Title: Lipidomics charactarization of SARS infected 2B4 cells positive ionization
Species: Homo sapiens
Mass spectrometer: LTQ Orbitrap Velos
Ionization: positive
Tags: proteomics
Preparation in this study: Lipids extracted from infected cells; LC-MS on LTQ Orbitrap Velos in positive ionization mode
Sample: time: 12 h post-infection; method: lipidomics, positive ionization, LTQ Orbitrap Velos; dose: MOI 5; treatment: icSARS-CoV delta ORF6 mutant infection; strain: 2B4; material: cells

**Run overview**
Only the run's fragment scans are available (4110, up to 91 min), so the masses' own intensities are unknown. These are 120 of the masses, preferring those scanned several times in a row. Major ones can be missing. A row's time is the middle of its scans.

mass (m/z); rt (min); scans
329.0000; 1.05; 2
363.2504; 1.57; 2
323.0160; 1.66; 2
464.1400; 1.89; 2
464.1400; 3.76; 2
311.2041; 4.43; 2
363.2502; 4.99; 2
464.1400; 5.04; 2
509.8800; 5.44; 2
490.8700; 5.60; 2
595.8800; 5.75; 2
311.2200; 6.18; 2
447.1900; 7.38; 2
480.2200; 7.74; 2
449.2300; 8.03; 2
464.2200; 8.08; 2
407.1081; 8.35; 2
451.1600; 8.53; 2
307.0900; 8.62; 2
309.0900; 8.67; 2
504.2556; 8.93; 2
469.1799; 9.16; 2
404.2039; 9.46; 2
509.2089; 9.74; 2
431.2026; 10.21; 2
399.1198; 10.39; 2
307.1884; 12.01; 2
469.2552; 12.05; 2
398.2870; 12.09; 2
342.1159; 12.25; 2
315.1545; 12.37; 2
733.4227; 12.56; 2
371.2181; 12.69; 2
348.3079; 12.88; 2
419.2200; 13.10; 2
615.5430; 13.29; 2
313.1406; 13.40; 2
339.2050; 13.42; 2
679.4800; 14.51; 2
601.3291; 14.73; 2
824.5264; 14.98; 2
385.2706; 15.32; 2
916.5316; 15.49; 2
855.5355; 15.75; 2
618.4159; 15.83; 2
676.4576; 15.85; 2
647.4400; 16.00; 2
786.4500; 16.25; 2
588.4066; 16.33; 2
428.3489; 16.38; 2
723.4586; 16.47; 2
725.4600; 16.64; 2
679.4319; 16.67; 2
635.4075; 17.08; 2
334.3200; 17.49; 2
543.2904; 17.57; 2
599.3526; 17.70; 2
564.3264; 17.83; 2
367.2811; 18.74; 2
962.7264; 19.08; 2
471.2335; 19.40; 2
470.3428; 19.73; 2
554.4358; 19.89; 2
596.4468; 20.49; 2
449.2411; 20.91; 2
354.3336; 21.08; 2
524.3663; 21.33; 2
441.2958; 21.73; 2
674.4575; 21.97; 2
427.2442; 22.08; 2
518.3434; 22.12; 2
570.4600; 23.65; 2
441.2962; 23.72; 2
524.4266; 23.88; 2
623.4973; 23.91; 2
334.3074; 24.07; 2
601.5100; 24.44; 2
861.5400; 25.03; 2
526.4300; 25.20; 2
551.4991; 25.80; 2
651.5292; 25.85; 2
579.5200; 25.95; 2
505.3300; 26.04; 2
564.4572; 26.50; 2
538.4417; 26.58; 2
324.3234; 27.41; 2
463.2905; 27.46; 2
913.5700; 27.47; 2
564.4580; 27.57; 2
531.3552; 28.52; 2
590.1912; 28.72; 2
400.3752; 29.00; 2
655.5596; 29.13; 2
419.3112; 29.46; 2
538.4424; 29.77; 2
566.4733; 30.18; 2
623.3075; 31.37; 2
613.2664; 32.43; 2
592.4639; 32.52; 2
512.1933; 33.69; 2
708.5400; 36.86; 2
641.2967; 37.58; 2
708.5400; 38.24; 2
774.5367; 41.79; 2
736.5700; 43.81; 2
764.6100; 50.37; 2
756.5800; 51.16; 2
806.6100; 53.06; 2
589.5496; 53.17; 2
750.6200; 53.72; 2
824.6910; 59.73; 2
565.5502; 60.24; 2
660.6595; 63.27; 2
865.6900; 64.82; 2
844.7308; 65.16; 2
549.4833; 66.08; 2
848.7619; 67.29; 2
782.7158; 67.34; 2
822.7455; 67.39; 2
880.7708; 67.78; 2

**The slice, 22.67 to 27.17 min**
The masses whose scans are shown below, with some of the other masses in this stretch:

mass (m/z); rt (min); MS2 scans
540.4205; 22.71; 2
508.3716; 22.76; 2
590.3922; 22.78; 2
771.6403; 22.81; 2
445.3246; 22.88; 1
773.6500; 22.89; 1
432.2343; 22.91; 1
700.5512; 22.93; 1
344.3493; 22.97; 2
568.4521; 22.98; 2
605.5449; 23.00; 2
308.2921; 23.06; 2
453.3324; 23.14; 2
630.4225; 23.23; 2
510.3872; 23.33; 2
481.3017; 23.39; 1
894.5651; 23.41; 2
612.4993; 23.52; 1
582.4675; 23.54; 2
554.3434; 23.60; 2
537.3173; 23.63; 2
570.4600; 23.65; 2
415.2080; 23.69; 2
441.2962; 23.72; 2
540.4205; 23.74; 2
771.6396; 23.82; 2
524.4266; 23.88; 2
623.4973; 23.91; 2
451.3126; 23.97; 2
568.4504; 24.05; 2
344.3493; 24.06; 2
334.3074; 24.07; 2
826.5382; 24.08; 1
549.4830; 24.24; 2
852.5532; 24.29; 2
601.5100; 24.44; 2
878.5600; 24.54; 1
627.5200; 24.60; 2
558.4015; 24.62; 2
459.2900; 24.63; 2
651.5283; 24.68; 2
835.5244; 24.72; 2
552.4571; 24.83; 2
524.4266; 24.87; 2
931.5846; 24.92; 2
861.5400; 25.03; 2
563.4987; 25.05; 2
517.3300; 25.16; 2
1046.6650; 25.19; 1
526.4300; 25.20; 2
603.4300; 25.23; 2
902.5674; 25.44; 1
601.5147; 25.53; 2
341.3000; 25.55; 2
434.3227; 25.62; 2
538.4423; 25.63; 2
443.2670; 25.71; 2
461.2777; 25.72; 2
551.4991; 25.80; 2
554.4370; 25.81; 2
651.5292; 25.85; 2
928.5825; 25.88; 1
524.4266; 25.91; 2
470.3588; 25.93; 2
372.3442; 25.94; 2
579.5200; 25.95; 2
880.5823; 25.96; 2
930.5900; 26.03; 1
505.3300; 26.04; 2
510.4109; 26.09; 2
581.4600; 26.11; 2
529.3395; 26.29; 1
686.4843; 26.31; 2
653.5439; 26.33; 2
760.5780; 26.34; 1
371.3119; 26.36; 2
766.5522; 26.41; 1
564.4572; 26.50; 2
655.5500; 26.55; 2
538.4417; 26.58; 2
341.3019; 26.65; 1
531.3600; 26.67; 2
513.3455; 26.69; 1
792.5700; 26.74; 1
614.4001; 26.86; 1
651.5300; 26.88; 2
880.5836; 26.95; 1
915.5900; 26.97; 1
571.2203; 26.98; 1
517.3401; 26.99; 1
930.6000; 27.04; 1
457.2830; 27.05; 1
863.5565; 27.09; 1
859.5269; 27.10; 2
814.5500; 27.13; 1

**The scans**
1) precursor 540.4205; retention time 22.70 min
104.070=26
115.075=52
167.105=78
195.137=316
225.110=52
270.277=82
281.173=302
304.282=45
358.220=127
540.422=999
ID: Ion formula probably C31H58NO6+.
Assigned peaks: 104.070: C4H10NO2+; 115.075: C6H11O2+; 167.105: C10H15O2+; 195.137: C12H19O2+; 225.110: C12H17O4+; 270.277: C17H36NO+; 281.173: C16H25O4+; 304.282: C17H38NO3+; 358.220: C18H32NO6+; 540.422: C31H58NO6+ precursor

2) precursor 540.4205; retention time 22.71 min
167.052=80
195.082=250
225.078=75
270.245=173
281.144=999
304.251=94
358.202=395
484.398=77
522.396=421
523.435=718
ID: Ion formula probably C31H58NO6+.

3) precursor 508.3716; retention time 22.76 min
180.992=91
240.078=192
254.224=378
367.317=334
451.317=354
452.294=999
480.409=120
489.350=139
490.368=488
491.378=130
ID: Ion formula probably C26H55NO6P+.

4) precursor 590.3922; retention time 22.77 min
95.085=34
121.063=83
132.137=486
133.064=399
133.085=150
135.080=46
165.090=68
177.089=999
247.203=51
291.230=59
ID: Small ions: 133.085 C6H13O3+, 132.137 C7H18NO+. Formula: undetermined. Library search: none.

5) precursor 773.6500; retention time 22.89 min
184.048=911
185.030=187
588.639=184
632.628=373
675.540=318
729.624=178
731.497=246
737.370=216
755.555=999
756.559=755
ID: Ion formula probably C44H90N2O6P+. This scan alone may not settle the call.

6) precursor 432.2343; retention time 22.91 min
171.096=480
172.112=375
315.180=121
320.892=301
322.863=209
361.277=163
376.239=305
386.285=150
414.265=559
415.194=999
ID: Small ions: 172.112 C12H14N+. Formula: undetermined. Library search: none.

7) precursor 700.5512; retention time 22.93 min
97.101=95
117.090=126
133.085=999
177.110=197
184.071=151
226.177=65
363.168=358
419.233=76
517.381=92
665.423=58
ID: Tentatively CCCCCCCCCCCCCCCCOCCOCCOCCOCCOCCOCCOCCOCCOCCOCCO or a related isomer (C36H74O11, [M+NH4]+). Class: Organooxygen compounds.
Assigned peaks: 97.101: C7H13+; 117.090: C6H13O2+; 133.085: C6H13O3+; 177.110: C8H17O4+; 226.177: C13H24NO2+
Chance of each structure for C36H74O11 [M+NH4]+: 0.39 CCCCCCCCCCCCCCCCOCCOCCOCCOCCOCCOCCOCCOCCOCCOCCO; 0.04 CCCCCCCCOCCOCCOCCOCCOCCOCCOCCOCCOCCOCCOCCCCCCCC; 0.03 CCCCCCCCCCCCOCCOCCOCCOCCOCCOCCOCCOCCOCCOCCOCCCC; 0.03 CCCCCCCCCCOCCOCCOCCOCCOCCOCCOCCOCCOCCOCCOCCCCCC; 0.03 CCCCCCCCCCCCOCC(CC)OCC(CC)OCCOCCOCCOCCOCCOCCOCCOCCO; 0.48 not listed

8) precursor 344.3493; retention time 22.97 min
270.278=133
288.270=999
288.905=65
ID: Composition C21H46NO2+; not identified further. This scan alone may not settle the call. Some main peaks are unassigned, so the spectrum may be mixed.

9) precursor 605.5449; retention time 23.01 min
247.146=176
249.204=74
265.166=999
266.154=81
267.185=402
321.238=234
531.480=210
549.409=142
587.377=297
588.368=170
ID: Composition C39H73O4+; not identified further. This scan alone may not settle the call.

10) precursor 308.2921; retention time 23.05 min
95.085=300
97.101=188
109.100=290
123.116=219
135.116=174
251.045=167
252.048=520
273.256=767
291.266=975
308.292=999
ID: Tentatively the lipid FA 20:2 amide (C20H37NO, [M+H]+).
Assigned peaks: 95.085: C7H11+; 97.101: C7H13+; 109.100: C8H13+; 123.116: C9H15+; 135.116: C10H15+; 273.256: C20H33+; 291.266: C20H35O+; 308.292: C20H38NO+ precursor

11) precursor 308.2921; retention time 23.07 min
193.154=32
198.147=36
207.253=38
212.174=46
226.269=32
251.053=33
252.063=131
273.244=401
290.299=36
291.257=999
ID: Composition C20H38NO+; not identified further. This scan alone may not settle the call.

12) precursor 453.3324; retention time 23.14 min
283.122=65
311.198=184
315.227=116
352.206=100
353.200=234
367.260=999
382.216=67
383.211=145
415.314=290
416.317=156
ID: Ion formula probably C30H45O3+.
Assigned peaks: 311.198: C21H27O2+; 367.260: C25H35O2+

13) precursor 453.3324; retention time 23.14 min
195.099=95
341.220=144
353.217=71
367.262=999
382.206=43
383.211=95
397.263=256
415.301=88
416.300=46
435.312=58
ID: Ion formula probably C30H45O3+. This scan alone may not settle the call.
Assigned peaks: 195.099: C11H15O3+; 367.262: C25H35O2+

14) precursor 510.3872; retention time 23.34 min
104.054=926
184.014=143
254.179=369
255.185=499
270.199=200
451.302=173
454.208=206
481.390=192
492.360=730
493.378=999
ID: Ion formula probably C26H57NO6P+.

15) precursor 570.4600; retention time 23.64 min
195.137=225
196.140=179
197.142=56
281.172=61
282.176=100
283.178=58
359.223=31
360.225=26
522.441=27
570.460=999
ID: Formula: undetermined. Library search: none.

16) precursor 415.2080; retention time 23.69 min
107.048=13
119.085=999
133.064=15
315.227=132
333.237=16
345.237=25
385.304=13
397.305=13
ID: Ion formula probably C24H31O6+.
Assigned peaks: 119.085: C9H11+
Chance of each structure for C24H30O6 [M+H]+: 0.17 CCc1ccc(C2OC3COC(c4ccc(CC)cc4)OC3C(C(O)CO)O2)cc1; 0.06 Dimethyldibenzylidene sorbitol, Cc1ccc(C2OC3COC(c4ccc(C)c(C)c4)OC3C(C(O)CO)O2)cc1C; 0.77 not listed

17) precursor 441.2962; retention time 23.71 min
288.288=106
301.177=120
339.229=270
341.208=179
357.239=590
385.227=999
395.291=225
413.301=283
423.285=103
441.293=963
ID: Precursor loses H2O to 423.285, CO to 413.301, CH2O2 to 395.291. Formula: undetermined. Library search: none.

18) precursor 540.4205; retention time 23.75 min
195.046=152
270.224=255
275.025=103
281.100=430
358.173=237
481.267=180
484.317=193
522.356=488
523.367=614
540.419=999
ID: Ion formula probably C31H58NO6+. This scan alone may not settle the call.

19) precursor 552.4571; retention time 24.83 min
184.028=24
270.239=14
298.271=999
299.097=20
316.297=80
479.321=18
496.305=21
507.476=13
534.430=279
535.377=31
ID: Tentative formulas, best first: C33H62NO5+, score 0.59. Under C33H62NO5+: assigned product ions: 316.297 C22H38N+, 298.271 C18H36NO2+. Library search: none.

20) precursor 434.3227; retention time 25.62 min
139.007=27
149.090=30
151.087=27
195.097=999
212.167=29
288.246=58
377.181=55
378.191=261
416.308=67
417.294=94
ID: Ion formula probably C26H44NO4+. Some main peaks are unassigned, so the spectrum may be mixed.

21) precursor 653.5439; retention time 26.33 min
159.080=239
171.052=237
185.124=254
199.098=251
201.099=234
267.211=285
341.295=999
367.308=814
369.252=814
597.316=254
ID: Composition C43H73O4+; not identified further. This scan alone may not settle the call. Some main peaks are unassigned, so the spectrum may be mixed.

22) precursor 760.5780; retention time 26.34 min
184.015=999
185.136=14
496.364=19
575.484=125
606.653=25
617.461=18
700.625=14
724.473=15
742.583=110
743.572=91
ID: Composition C42H83NO8P+; not identified further. This scan alone may not settle the call.
Assigned peaks: 184.015: C7H7NO3P+

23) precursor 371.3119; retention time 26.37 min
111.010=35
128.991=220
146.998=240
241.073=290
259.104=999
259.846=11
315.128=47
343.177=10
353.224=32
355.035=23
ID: Composition C22H43O4+; not identified further. This scan alone may not settle the call. Some main peaks are unassigned, so the spectrum may be mixed.

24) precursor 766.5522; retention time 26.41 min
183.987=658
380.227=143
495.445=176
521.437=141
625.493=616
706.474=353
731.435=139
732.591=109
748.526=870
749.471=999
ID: Ion formula probably C40H81NO10P+.

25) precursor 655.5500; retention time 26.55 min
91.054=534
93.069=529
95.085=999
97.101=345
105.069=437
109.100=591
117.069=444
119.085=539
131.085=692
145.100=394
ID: Small ions: 145.100 C11H13+, 131.085 C10H11+, 119.085 C9H11+, 117.069 C9H9+, 109.100 C8H13+, 105.069 C8H9+, 97.101 C7H13+, 95.085 C7H11+, 93.069 C7H9+, 91.054 C7H7+. Commonly read as 91.054 (benzyl or tropylium), though other structures fit. Tentative formulas, best first: C45H71N2O+, score 0.11. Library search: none.

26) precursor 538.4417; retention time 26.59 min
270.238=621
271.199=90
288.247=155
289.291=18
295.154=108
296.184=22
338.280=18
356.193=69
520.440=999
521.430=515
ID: Ion formula probably C32H60NO5+. This scan alone may not settle the call.

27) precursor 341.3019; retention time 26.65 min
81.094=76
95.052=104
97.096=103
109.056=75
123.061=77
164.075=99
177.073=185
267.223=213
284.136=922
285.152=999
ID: Ion formula probably C21H41O3+. This scan alone may not settle the call. Some main peaks are unassigned, so the spectrum may be mixed.

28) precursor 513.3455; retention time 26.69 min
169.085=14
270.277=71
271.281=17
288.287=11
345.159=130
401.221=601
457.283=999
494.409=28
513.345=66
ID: Ion formula probably C32H50O3P+.
Assigned peaks: 345.159: C20H26O3P+; 401.221: C24H34O3P+; 457.283: C28H42O3P+; 513.345: C32H50O3P+ precursor
Chance of each structure for C32H49O3P [M+H]+: 0.12 CC(C)COp1oc2c(C(C)(C)C)cc(C(C)(C)C)cc2c2cc(C(C)(C)C)cc(C(C)(C)C)c2o1; 0.08 CCCCOp1oc2c(C(C)(C)C)cc(C(C)(C)C)cc2c2cc(C(C)(C)C)cc(C(C)(C)C)c2o1 (in silico); 0.04 CC(C)COp1oc2c(CC(C)C)cc(CC(C)C)cc2c2cc(CC(C)C)cc(CC(C)C)c2o1; 0.76 not listed

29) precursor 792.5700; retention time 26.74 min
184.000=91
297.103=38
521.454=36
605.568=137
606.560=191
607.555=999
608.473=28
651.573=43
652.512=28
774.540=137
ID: Likely the lipid PS 36:0 (C42H82NO10P, [M+H]+).
Assigned peaks: 184.000: C3H7NO6P+

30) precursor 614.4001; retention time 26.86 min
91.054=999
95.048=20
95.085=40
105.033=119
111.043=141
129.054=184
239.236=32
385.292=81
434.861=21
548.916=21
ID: C36H56NO7+; most likely C36H52O7 as [M+NH4]+. No structure assigned.
Assigned peaks: 91.054: C7H7+; 105.033: C7H5O+; 111.043: C6H7O2+; 129.054: C6H9O3+; 385.292: C22H41O5+

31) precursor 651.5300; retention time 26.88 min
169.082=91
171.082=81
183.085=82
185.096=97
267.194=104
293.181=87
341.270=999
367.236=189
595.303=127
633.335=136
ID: Composition C43H71O4+; not identified further. This scan alone may not settle the call.

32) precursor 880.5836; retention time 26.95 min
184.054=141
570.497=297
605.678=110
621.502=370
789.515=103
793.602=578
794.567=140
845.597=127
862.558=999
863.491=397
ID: Ion formula probably C45H87NO13P+.

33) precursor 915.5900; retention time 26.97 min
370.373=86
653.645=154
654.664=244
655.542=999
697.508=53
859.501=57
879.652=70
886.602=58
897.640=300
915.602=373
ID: Tentatively the lipid PI 40:4 (C49H87O13P, [M+H]+). This scan alone may not settle the call.
Assigned peaks: 654.664: C46H86O+•; 655.542: C46H71O2+

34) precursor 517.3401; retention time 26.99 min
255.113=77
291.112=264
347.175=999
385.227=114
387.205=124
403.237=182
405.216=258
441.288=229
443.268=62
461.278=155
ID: Ion formula probably C31H50O4P+.
Assigned peaks: 255.113: C13H20O3P+; 291.112: C16H20O3P+; 347.175: C20H28O3P+; 387.205: C23H32O3P+; 403.237: C24H36O3P+; 405.216: C23H34O4P+; 443.268: C27H40O3P+; 461.278: C27H42O4P+

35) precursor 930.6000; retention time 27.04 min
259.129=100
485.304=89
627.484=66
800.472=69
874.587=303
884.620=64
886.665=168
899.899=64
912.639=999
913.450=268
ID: Ion formula probably C49H89NO13P+. Some main peaks are unassigned, so the spectrum may be mixed.

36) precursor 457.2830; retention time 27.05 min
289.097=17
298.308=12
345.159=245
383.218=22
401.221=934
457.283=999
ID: C28H42O3P+; most likely C28H41O3P as [M+H]+. No structure assigned.
Assigned peaks: 345.159: C20H26O3P+; 401.221: C24H34O3P+; 457.283: C28H42O3P+ precursor
Chance of each structure for C28H41O3P [M+H]+: 0.27 CC(C)(C)c1cc(C(C)(C)C)c2op(O)oc3c(C(C)(C)C)cc(C(C)(C)C)cc3c2c1; 0.73 not listed

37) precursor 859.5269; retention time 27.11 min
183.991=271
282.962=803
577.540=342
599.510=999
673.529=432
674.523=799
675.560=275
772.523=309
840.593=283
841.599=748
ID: Ion formula probably C43H81NaO13P+. This scan alone may not settle the call.

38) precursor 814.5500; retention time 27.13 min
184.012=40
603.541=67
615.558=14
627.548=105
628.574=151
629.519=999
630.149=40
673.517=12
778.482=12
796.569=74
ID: Tentatively the lipid PS 36:0 (C42H82NO10P, [M+Na]+). Another ion of the same compound would help confirm this.
Assigned peaks: 627.548: C38H75O6+; 628.574: C38H79NO3P+

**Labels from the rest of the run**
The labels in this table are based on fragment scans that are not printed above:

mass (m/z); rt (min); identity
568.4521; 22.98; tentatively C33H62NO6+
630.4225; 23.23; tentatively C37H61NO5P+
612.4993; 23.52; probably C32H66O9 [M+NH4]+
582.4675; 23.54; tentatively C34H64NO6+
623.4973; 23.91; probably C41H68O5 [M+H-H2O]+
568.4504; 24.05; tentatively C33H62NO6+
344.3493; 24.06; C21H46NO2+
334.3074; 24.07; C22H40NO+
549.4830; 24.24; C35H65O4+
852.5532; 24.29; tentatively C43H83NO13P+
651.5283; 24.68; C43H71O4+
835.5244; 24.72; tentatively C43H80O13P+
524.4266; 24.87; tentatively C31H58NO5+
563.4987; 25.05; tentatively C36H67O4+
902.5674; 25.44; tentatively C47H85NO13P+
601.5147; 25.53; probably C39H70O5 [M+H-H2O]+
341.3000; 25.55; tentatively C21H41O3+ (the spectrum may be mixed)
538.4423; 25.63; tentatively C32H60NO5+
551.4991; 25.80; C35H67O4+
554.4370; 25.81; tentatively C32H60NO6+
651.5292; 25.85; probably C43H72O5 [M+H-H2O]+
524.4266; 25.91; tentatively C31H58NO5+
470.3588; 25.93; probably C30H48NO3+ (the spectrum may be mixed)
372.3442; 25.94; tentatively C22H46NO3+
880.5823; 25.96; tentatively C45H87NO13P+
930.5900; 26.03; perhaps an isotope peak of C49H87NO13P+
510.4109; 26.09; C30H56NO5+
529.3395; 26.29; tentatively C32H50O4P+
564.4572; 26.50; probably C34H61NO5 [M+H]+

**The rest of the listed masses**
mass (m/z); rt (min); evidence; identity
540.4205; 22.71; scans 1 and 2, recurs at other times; tentatively C31H58NO6+ (perhaps background, or a peak's tail)
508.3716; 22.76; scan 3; tentatively C26H55NO6P+
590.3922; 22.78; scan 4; unlabelled
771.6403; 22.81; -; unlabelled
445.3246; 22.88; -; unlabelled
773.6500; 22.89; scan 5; tentatively C44H90N2O6P+
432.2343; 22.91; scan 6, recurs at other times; unlabelled (perhaps background, or a peak's tail)
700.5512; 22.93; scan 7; tentatively CCCCCCCCCCCCCCCCOCCOCCOCCOCCOCCOCCOCCOCCOCCOCCO or an isomer, C36H74O11 [M+NH4]+, usually a lab contaminant
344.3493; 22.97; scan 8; probably C21H46NO2+ (the spectrum may be mixed)
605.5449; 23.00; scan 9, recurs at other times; probably C39H73O4+ (perhaps background, or a peak's tail)
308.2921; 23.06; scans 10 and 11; tentatively FA 20:2 amide, C20H37NO [M+H]+
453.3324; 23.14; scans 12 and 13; tentatively C30H45O3+
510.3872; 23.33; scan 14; tentatively C26H57NO6P+
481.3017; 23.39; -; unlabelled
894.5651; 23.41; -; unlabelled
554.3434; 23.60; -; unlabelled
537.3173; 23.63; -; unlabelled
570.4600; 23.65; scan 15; unlabelled
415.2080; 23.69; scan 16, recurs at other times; tentatively C24H31O6+ (perhaps background, or a peak's tail)
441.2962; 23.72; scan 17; unlabelled
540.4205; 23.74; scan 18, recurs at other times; tentatively C31H58NO6+ (perhaps background, or a peak's tail)
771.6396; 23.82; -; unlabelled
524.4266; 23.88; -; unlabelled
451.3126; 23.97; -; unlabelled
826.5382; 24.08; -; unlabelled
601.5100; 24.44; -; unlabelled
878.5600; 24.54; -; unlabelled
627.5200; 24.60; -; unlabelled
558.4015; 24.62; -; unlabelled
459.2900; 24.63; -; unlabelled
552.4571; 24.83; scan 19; unlabelled
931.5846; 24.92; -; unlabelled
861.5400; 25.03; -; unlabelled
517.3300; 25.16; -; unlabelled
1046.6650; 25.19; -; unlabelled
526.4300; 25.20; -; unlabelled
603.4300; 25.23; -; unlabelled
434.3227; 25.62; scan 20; tentatively C26H44NO4+ (the spectrum may be mixed)
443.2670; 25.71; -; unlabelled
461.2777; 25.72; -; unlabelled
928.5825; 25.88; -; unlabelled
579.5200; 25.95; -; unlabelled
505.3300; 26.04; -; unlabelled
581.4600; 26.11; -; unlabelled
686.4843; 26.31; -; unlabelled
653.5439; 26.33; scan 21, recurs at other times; probably C43H73O4+ (the spectrum may be mixed) (perhaps background, or a peak's tail)
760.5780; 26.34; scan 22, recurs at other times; probably C42H83NO8P+ (perhaps background, or a peak's tail)
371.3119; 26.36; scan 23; probably C22H43O4+ (the spectrum may be mixed)
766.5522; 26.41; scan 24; tentatively C40H81NO10P+
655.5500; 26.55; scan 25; unlabelled
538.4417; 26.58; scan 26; tentatively C32H60NO5+
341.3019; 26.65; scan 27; tentatively C21H41O3+ (the spectrum may be mixed)
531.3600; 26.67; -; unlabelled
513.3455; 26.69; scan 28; tentatively C32H50O3P+
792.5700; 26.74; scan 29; likely PS 36:0, C42H82NO10P [M+H]+
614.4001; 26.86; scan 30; probably C36H52O7 [M+NH4]+
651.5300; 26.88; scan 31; probably C43H71O4+
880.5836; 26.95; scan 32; tentatively C45H87NO13P+
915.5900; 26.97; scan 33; tentatively PI 40:4, C49H87O13P [M+H]+
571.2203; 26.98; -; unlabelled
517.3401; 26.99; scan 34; tentatively C31H50O4P+
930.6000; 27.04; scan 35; tentatively C49H89NO13P+ (the spectrum may be mixed)
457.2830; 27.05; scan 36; probably C28H41O3P [M+H]+
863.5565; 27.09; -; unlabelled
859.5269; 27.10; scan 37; tentatively C43H81NaO13P+
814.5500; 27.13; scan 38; tentatively PS 36:0, C42H82NO10P [M+Na]+